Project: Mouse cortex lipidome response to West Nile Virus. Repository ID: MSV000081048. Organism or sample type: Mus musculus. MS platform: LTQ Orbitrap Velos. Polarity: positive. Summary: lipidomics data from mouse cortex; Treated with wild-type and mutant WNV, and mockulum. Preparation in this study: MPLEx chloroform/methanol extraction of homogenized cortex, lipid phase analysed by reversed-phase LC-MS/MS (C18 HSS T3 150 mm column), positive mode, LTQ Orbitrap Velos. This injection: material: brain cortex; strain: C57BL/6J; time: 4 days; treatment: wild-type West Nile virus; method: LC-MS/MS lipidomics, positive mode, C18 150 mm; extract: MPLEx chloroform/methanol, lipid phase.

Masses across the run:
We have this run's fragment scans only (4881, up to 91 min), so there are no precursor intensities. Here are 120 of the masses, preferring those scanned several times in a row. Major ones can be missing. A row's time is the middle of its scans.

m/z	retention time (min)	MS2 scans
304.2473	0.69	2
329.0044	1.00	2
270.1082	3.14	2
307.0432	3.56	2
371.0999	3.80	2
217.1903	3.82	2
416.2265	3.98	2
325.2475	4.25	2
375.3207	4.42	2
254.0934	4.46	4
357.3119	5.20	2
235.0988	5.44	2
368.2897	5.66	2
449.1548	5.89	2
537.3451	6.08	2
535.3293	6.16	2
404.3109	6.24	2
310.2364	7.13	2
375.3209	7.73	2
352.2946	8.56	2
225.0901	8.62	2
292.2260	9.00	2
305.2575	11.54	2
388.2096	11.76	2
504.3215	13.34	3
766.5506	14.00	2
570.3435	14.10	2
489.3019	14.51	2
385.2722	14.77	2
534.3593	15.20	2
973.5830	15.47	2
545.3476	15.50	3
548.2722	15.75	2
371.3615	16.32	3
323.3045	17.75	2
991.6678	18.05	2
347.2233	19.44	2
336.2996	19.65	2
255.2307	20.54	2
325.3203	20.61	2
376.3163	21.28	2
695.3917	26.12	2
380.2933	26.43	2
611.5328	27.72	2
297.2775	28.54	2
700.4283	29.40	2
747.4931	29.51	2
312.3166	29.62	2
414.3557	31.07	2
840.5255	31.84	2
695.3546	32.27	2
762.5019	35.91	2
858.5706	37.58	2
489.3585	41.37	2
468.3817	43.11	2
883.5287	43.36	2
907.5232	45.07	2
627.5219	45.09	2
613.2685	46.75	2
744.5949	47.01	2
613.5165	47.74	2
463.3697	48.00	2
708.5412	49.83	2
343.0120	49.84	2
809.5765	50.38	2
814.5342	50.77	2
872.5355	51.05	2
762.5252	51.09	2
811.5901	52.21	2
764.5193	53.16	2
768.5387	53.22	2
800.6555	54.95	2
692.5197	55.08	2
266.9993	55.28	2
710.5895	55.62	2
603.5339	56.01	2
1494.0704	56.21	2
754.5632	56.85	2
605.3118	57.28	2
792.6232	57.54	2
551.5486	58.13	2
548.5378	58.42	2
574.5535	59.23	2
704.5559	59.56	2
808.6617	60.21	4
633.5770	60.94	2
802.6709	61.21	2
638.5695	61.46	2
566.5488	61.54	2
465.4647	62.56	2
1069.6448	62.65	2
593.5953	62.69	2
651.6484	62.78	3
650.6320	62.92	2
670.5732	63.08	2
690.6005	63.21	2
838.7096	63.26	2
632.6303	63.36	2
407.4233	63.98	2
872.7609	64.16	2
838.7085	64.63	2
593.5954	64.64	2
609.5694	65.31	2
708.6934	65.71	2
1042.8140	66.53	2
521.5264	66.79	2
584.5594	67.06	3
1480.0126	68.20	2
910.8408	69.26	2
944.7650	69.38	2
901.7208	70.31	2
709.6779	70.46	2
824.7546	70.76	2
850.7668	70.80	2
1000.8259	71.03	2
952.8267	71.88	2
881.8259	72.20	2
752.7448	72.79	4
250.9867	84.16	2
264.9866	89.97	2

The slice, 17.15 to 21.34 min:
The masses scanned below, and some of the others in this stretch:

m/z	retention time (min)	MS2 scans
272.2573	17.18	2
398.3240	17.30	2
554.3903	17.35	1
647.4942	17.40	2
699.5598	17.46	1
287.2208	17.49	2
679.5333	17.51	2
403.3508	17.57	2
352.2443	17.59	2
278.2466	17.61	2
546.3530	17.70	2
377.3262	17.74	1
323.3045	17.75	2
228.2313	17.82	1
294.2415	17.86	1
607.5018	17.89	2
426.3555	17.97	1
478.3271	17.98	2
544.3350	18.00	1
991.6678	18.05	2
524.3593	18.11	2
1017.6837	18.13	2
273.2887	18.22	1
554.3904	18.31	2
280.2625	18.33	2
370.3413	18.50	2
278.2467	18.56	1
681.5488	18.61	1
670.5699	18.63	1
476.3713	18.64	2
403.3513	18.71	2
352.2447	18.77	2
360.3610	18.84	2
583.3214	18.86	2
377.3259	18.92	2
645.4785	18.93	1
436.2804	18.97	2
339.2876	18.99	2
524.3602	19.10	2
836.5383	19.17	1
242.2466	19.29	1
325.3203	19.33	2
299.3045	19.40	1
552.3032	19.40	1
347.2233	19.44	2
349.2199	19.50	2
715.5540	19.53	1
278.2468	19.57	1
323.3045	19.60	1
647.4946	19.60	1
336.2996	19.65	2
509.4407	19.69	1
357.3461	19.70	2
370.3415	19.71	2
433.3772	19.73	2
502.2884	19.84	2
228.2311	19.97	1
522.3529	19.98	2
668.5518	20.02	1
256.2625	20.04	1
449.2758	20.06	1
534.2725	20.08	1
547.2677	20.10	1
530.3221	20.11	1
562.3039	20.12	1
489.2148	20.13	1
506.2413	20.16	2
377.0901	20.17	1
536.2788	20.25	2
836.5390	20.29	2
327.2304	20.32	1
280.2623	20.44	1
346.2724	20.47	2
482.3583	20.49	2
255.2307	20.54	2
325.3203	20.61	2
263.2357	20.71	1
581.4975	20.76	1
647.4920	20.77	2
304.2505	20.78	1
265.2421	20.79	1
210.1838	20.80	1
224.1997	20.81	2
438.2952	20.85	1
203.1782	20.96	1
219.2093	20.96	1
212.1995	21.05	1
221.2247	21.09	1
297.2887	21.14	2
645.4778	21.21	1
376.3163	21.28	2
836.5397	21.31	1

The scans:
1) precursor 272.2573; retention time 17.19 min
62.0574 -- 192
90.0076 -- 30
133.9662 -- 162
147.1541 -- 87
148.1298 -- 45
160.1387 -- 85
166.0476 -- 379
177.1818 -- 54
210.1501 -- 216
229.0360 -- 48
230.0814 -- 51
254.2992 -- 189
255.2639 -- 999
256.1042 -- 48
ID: Tentative composition C16H34NO2+. Some main peaks are unassigned, so the spectrum may be mixed.

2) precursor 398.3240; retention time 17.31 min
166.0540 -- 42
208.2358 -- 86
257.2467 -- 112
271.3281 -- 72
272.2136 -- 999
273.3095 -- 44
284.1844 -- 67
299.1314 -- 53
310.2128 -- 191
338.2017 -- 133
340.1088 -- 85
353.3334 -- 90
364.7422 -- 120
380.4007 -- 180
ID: Tentative composition C23H44NO4+. A better scan would help confirm this.

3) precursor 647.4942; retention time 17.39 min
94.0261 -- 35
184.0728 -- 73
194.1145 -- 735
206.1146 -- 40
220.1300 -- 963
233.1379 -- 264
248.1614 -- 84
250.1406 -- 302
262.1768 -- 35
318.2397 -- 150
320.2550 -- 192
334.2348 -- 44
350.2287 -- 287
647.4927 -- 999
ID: Likely formula C36H68N2O6 ([M+Na]+, ion C36H68N2NaO6+). (p = 0.76)

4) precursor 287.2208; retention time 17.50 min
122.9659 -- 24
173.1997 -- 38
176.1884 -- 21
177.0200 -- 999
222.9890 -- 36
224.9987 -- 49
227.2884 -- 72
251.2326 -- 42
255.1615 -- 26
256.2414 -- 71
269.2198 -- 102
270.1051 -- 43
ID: Tentative composition C16H31O4+. This ion alone may not settle the call. Some main peaks are unassigned, so the spectrum may be mixed.

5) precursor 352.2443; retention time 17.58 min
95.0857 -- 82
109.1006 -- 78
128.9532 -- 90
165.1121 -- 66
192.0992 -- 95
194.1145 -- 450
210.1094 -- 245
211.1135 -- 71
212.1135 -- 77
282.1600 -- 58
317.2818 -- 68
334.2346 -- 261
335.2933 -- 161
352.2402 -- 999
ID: Tentative formulas, best first: C18H35NNaO4+ 0.19. Neutral losses: H2O to 334.2346. Low-mass fragments fit 109.1006 C8H13+, 95.0857 C7H11+.

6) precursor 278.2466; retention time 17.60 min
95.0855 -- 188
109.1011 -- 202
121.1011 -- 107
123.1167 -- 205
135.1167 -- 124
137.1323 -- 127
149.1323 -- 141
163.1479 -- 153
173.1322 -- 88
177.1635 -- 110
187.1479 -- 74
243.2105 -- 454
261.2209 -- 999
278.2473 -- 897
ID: The ion is C18H32NO+. (p = 0.98)

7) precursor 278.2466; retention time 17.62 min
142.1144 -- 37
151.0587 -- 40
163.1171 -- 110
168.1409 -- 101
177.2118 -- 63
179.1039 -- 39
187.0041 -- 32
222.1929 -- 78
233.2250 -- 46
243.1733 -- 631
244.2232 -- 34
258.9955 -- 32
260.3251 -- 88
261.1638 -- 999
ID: The ion is C18H32NO+. A better scan would help confirm this. Some main peaks are unassigned, so the spectrum may be mixed.

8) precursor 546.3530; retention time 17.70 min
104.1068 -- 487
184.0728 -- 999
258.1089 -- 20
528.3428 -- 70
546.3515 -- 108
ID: Level 3: LPC 20:3 | C28H52NO7P | [M+H]+. Double-bond position and branching are not determined.

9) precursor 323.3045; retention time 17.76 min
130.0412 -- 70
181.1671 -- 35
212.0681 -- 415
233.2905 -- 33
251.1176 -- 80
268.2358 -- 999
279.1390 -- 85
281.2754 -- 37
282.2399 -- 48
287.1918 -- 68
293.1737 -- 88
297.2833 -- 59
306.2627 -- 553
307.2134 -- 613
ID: The ion is C20H39N2O+. A better scan would help confirm this. Some main peaks are unassigned, so the spectrum may be mixed.

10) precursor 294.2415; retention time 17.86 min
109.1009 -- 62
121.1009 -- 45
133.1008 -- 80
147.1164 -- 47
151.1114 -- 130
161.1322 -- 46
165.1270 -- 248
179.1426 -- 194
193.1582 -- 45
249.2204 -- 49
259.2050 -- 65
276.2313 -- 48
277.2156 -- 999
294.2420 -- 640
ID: The ion is C18H32NO2+. (p = 1.00)

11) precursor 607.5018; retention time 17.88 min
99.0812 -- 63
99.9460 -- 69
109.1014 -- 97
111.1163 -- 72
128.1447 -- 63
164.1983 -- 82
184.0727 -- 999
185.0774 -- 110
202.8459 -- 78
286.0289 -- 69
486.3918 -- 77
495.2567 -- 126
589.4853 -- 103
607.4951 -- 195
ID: Low-mass fragments fit 111.1163 C8H15+, 109.1014 C8H13+.

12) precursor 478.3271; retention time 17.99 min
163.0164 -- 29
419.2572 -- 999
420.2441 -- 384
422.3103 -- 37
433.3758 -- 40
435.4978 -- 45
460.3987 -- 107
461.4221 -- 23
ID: The ion is C24H49NO6P+. A better scan would help confirm this.

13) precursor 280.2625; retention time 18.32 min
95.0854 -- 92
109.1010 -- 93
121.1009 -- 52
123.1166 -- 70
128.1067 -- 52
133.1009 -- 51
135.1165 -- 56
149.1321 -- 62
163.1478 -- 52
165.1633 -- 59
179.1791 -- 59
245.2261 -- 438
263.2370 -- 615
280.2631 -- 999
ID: The ion is C18H34NO+. (p = 1.00) Likely class: Fatty Acyls.

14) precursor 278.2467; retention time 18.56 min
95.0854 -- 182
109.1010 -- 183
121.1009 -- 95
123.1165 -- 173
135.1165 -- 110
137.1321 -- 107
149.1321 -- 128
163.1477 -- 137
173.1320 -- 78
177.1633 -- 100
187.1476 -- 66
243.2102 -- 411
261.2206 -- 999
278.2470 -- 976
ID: The ion is C18H32NO+. (p = 0.98)

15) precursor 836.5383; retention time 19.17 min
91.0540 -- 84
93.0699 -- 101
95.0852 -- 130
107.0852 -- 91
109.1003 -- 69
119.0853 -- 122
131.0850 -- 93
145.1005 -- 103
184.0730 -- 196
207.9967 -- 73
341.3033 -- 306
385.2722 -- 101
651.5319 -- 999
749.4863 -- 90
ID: phosphatidylserine; PS 40:6; C46H78NO10P; [M+H]+.

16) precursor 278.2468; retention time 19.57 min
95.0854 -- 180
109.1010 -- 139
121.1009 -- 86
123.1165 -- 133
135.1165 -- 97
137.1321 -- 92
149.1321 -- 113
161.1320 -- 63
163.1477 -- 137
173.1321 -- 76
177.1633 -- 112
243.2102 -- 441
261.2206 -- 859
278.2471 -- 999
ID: The ion is C18H32NO+. (p = 0.99)

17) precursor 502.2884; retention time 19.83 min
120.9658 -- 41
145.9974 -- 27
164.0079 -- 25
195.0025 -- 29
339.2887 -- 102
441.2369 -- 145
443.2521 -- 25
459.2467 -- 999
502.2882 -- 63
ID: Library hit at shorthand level: LPE 18:1 | C23H46NO7P | [M+Na]+. Compound class: lysophosphatidylethanolamine.

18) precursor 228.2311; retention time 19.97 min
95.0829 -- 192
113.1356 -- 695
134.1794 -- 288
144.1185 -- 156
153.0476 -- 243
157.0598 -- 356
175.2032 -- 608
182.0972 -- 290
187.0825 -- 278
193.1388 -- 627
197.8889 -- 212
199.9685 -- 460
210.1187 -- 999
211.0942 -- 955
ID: No confident match or formula.

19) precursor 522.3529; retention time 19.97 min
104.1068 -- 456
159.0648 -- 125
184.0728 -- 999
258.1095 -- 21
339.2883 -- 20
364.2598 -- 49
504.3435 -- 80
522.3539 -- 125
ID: Fragments are those of a lysophosphatidylcholine. Mass fits LPC 18:1, C26H52NO7P, as [M+H]+.

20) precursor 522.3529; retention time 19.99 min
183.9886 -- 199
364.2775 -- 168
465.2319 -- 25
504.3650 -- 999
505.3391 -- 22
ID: The ion is C26H53NO7P+. A better scan would help confirm this. Some main peaks are unassigned, so the spectrum may be mixed.

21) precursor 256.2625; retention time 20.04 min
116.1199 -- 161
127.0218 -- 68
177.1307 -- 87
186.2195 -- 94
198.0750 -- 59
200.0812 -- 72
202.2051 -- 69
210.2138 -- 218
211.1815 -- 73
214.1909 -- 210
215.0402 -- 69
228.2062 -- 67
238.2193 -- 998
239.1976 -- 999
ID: Tentative composition C16H34NO+.

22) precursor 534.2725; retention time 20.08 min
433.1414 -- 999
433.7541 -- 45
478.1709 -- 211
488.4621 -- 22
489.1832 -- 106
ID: Tentative composition C34H36N3O3+. A better scan would help confirm this.

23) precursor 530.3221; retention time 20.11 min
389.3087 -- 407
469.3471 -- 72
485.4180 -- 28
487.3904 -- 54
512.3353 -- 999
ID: Tentative composition C27H49NO7P+. Some main peaks are unassigned, so the spectrum may be mixed.

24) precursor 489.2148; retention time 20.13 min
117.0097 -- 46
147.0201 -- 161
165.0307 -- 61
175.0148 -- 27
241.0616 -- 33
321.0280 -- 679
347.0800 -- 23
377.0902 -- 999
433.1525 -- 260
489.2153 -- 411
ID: Tentative formulas, best first: C23H39O7P2+ 0.35. Neutral losses: C4H8 to 433.1525.

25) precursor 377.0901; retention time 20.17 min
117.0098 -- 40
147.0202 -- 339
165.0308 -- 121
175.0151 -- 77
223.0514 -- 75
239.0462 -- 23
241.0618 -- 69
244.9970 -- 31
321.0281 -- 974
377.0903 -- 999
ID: Likely metal adduct ion. (p = 0.66)

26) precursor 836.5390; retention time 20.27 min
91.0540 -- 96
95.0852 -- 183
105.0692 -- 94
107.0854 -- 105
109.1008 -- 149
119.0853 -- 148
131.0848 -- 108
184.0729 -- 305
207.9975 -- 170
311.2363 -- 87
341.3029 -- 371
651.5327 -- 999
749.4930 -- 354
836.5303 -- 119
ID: Lipid: PS 40:6 (C46H78NO10P, [M+H]+). Sum composition; the individual chains are not resolved.

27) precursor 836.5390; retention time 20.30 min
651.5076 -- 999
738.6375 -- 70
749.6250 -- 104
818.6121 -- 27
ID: The ion is C46H79NO10P+. (p = 0.98) Likely class: Glycerophospholipids. A better scan would help confirm this.

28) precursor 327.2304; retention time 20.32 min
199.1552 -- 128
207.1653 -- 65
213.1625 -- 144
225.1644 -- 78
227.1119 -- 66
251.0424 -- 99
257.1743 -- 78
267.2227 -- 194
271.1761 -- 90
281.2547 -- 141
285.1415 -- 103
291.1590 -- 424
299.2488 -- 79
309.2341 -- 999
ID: Tentative composition C22H31O2+. Some main peaks are unassigned, so the spectrum may be mixed.

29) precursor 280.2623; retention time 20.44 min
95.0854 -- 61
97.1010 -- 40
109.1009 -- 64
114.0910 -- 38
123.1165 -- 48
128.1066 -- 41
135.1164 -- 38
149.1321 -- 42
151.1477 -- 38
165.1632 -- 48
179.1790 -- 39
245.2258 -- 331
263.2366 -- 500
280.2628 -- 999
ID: The ion is C18H34NO+. (p = 1.00) Likely class: Fatty Acyls.

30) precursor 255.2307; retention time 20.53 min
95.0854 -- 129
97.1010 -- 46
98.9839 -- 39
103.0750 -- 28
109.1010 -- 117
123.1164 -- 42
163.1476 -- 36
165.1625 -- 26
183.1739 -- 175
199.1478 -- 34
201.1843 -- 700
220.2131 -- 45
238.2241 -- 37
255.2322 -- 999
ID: The ion is C16H31O2+. (p = 0.99)

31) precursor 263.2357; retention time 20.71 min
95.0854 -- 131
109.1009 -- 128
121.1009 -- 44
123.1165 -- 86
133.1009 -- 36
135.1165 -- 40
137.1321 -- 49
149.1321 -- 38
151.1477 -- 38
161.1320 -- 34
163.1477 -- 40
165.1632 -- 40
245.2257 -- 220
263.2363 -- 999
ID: The ion is C18H31O+. (p = 1.00) Likely class: Fatty Acyls.

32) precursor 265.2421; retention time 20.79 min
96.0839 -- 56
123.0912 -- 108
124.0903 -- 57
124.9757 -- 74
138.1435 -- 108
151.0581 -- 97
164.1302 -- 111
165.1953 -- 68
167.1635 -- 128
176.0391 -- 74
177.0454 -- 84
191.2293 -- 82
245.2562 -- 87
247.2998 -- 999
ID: Tentative composition C18H31O+. What was isolated is the M+2 isotope of that ion.

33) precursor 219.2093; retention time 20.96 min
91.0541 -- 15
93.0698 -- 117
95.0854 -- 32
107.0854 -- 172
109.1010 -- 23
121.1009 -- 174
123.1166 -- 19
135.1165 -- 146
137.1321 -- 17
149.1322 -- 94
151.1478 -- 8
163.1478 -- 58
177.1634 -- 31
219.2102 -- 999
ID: The ion is C16H27+. (p = 1.00)

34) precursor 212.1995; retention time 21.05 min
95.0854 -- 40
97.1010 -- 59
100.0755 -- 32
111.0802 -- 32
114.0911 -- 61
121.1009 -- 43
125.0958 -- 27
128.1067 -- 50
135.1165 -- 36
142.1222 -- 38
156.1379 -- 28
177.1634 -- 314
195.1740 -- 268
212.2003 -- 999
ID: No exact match. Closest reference: delta-Tridecalactone, CCCCCCCCC1CCCC(=O)O1 ([M+H]+ 213.1849), shifted by -0.9840 (+HN -O). (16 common, 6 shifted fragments) Formula C13H25NO, [M+H]+. Suggests O replaced by NH (such as acid to amide). The formula is firmer than the structure.

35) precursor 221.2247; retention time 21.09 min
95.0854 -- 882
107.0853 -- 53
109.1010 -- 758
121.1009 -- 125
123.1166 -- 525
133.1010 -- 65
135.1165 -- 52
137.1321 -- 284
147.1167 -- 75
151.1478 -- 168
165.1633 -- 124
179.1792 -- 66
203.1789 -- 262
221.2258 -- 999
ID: The ion is C16H29+. (p = 0.99)

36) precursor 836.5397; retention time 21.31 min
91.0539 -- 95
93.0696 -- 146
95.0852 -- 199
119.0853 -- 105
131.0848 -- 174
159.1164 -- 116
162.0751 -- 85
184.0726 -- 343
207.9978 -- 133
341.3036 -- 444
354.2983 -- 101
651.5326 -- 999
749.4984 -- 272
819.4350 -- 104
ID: PS 40:6, C46H78NO10P, [M+H]+; phosphatidylserine by its class-specific fragments.

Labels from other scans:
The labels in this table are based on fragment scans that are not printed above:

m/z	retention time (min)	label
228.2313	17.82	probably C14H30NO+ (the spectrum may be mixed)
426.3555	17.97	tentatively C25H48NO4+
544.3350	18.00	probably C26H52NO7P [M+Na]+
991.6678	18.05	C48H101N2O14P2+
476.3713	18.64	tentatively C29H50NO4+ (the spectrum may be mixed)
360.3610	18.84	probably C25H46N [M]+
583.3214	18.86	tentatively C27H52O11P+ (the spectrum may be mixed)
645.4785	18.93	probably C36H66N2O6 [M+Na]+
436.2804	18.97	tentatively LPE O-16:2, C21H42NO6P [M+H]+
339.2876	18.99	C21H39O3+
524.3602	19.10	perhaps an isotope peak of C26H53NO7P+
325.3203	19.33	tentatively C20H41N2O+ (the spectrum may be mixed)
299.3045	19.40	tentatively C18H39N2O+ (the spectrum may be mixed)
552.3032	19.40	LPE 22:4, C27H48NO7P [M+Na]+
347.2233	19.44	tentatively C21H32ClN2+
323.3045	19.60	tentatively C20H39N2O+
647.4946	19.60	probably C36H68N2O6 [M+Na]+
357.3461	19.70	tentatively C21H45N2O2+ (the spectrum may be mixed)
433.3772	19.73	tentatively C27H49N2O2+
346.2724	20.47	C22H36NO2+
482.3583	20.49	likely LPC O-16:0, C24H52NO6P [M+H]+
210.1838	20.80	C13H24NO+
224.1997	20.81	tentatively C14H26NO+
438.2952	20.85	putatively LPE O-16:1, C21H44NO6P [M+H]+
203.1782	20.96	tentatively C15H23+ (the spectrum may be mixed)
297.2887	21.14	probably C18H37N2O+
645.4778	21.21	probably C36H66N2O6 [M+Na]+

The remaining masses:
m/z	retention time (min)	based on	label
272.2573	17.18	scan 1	tentatively C16H34NO2+ (the spectrum may be mixed)
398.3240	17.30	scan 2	tentatively C23H44NO4+
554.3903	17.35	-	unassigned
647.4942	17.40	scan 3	probably C36H68N2O6 [M+Na]+
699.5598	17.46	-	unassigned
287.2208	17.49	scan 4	tentatively C16H31O4+ (the spectrum may be mixed)
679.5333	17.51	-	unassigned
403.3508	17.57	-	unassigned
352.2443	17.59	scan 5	unassigned
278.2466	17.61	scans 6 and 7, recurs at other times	C18H32NO+ (perhaps background, or a peak's tail)
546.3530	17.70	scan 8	LPC 20:3, C28H52NO7P [M+H]+
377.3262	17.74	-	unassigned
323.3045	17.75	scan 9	probably C20H39N2O+ (the spectrum may be mixed)
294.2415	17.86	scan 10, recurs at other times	C18H32NO2+ (perhaps background, or a peak's tail)
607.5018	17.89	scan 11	unassigned
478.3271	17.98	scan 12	probably C24H49NO6P+
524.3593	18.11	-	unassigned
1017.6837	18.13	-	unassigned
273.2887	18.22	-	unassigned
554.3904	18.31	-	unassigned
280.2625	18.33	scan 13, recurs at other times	C18H34NO+ (perhaps background, or a peak's tail)
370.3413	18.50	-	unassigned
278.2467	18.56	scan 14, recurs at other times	C18H32NO+ (perhaps background, or a peak's tail)
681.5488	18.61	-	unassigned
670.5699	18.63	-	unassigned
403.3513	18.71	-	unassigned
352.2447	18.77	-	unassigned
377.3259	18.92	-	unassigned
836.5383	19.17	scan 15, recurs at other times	PS 40:6, C46H78NO10P [M+H]+ (perhaps background, or a peak's tail)
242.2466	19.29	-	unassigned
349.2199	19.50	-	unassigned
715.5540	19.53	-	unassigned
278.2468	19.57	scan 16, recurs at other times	C18H32NO+ (perhaps background, or a peak's tail)
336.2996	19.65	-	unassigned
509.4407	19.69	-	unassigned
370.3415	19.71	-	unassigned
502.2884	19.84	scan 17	putatively LPE 18:1, C23H46NO7P [M+Na]+
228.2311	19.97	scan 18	unassigned
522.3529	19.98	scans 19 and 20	LPC 18:1, C26H52NO7P [M+H]+
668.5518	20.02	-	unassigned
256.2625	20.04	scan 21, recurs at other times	tentatively C16H34NO+ (perhaps background, or a peak's tail)
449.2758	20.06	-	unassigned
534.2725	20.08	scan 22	tentatively C34H36N3O3+
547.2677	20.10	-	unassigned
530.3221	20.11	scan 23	tentatively C27H49NO7P+ (the spectrum may be mixed)
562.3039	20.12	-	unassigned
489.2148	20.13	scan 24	unassigned
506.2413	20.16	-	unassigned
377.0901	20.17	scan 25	probably a metal adduct ion
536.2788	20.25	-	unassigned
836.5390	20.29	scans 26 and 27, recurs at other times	PS 40:6, C46H78NO10P [M+H]+ (perhaps background, or a peak's tail)
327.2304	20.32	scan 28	tentatively C22H31O2+ (the spectrum may be mixed)
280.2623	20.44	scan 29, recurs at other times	C18H34NO+ (perhaps background, or a peak's tail)
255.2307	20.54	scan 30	C16H31O2+
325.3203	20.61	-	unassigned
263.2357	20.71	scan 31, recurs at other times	C18H31O+ (perhaps background, or a peak's tail)
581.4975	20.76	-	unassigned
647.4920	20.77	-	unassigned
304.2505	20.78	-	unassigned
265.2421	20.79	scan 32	perhaps an isotope peak of C18H31O+
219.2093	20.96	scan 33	C16H27+
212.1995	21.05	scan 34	probably C13H25NO [M+H]+
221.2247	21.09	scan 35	C16H29+
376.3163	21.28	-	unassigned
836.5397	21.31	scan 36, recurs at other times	PS 40:6, C46H78NO10P [M+H]+ (perhaps background, or a peak's tail)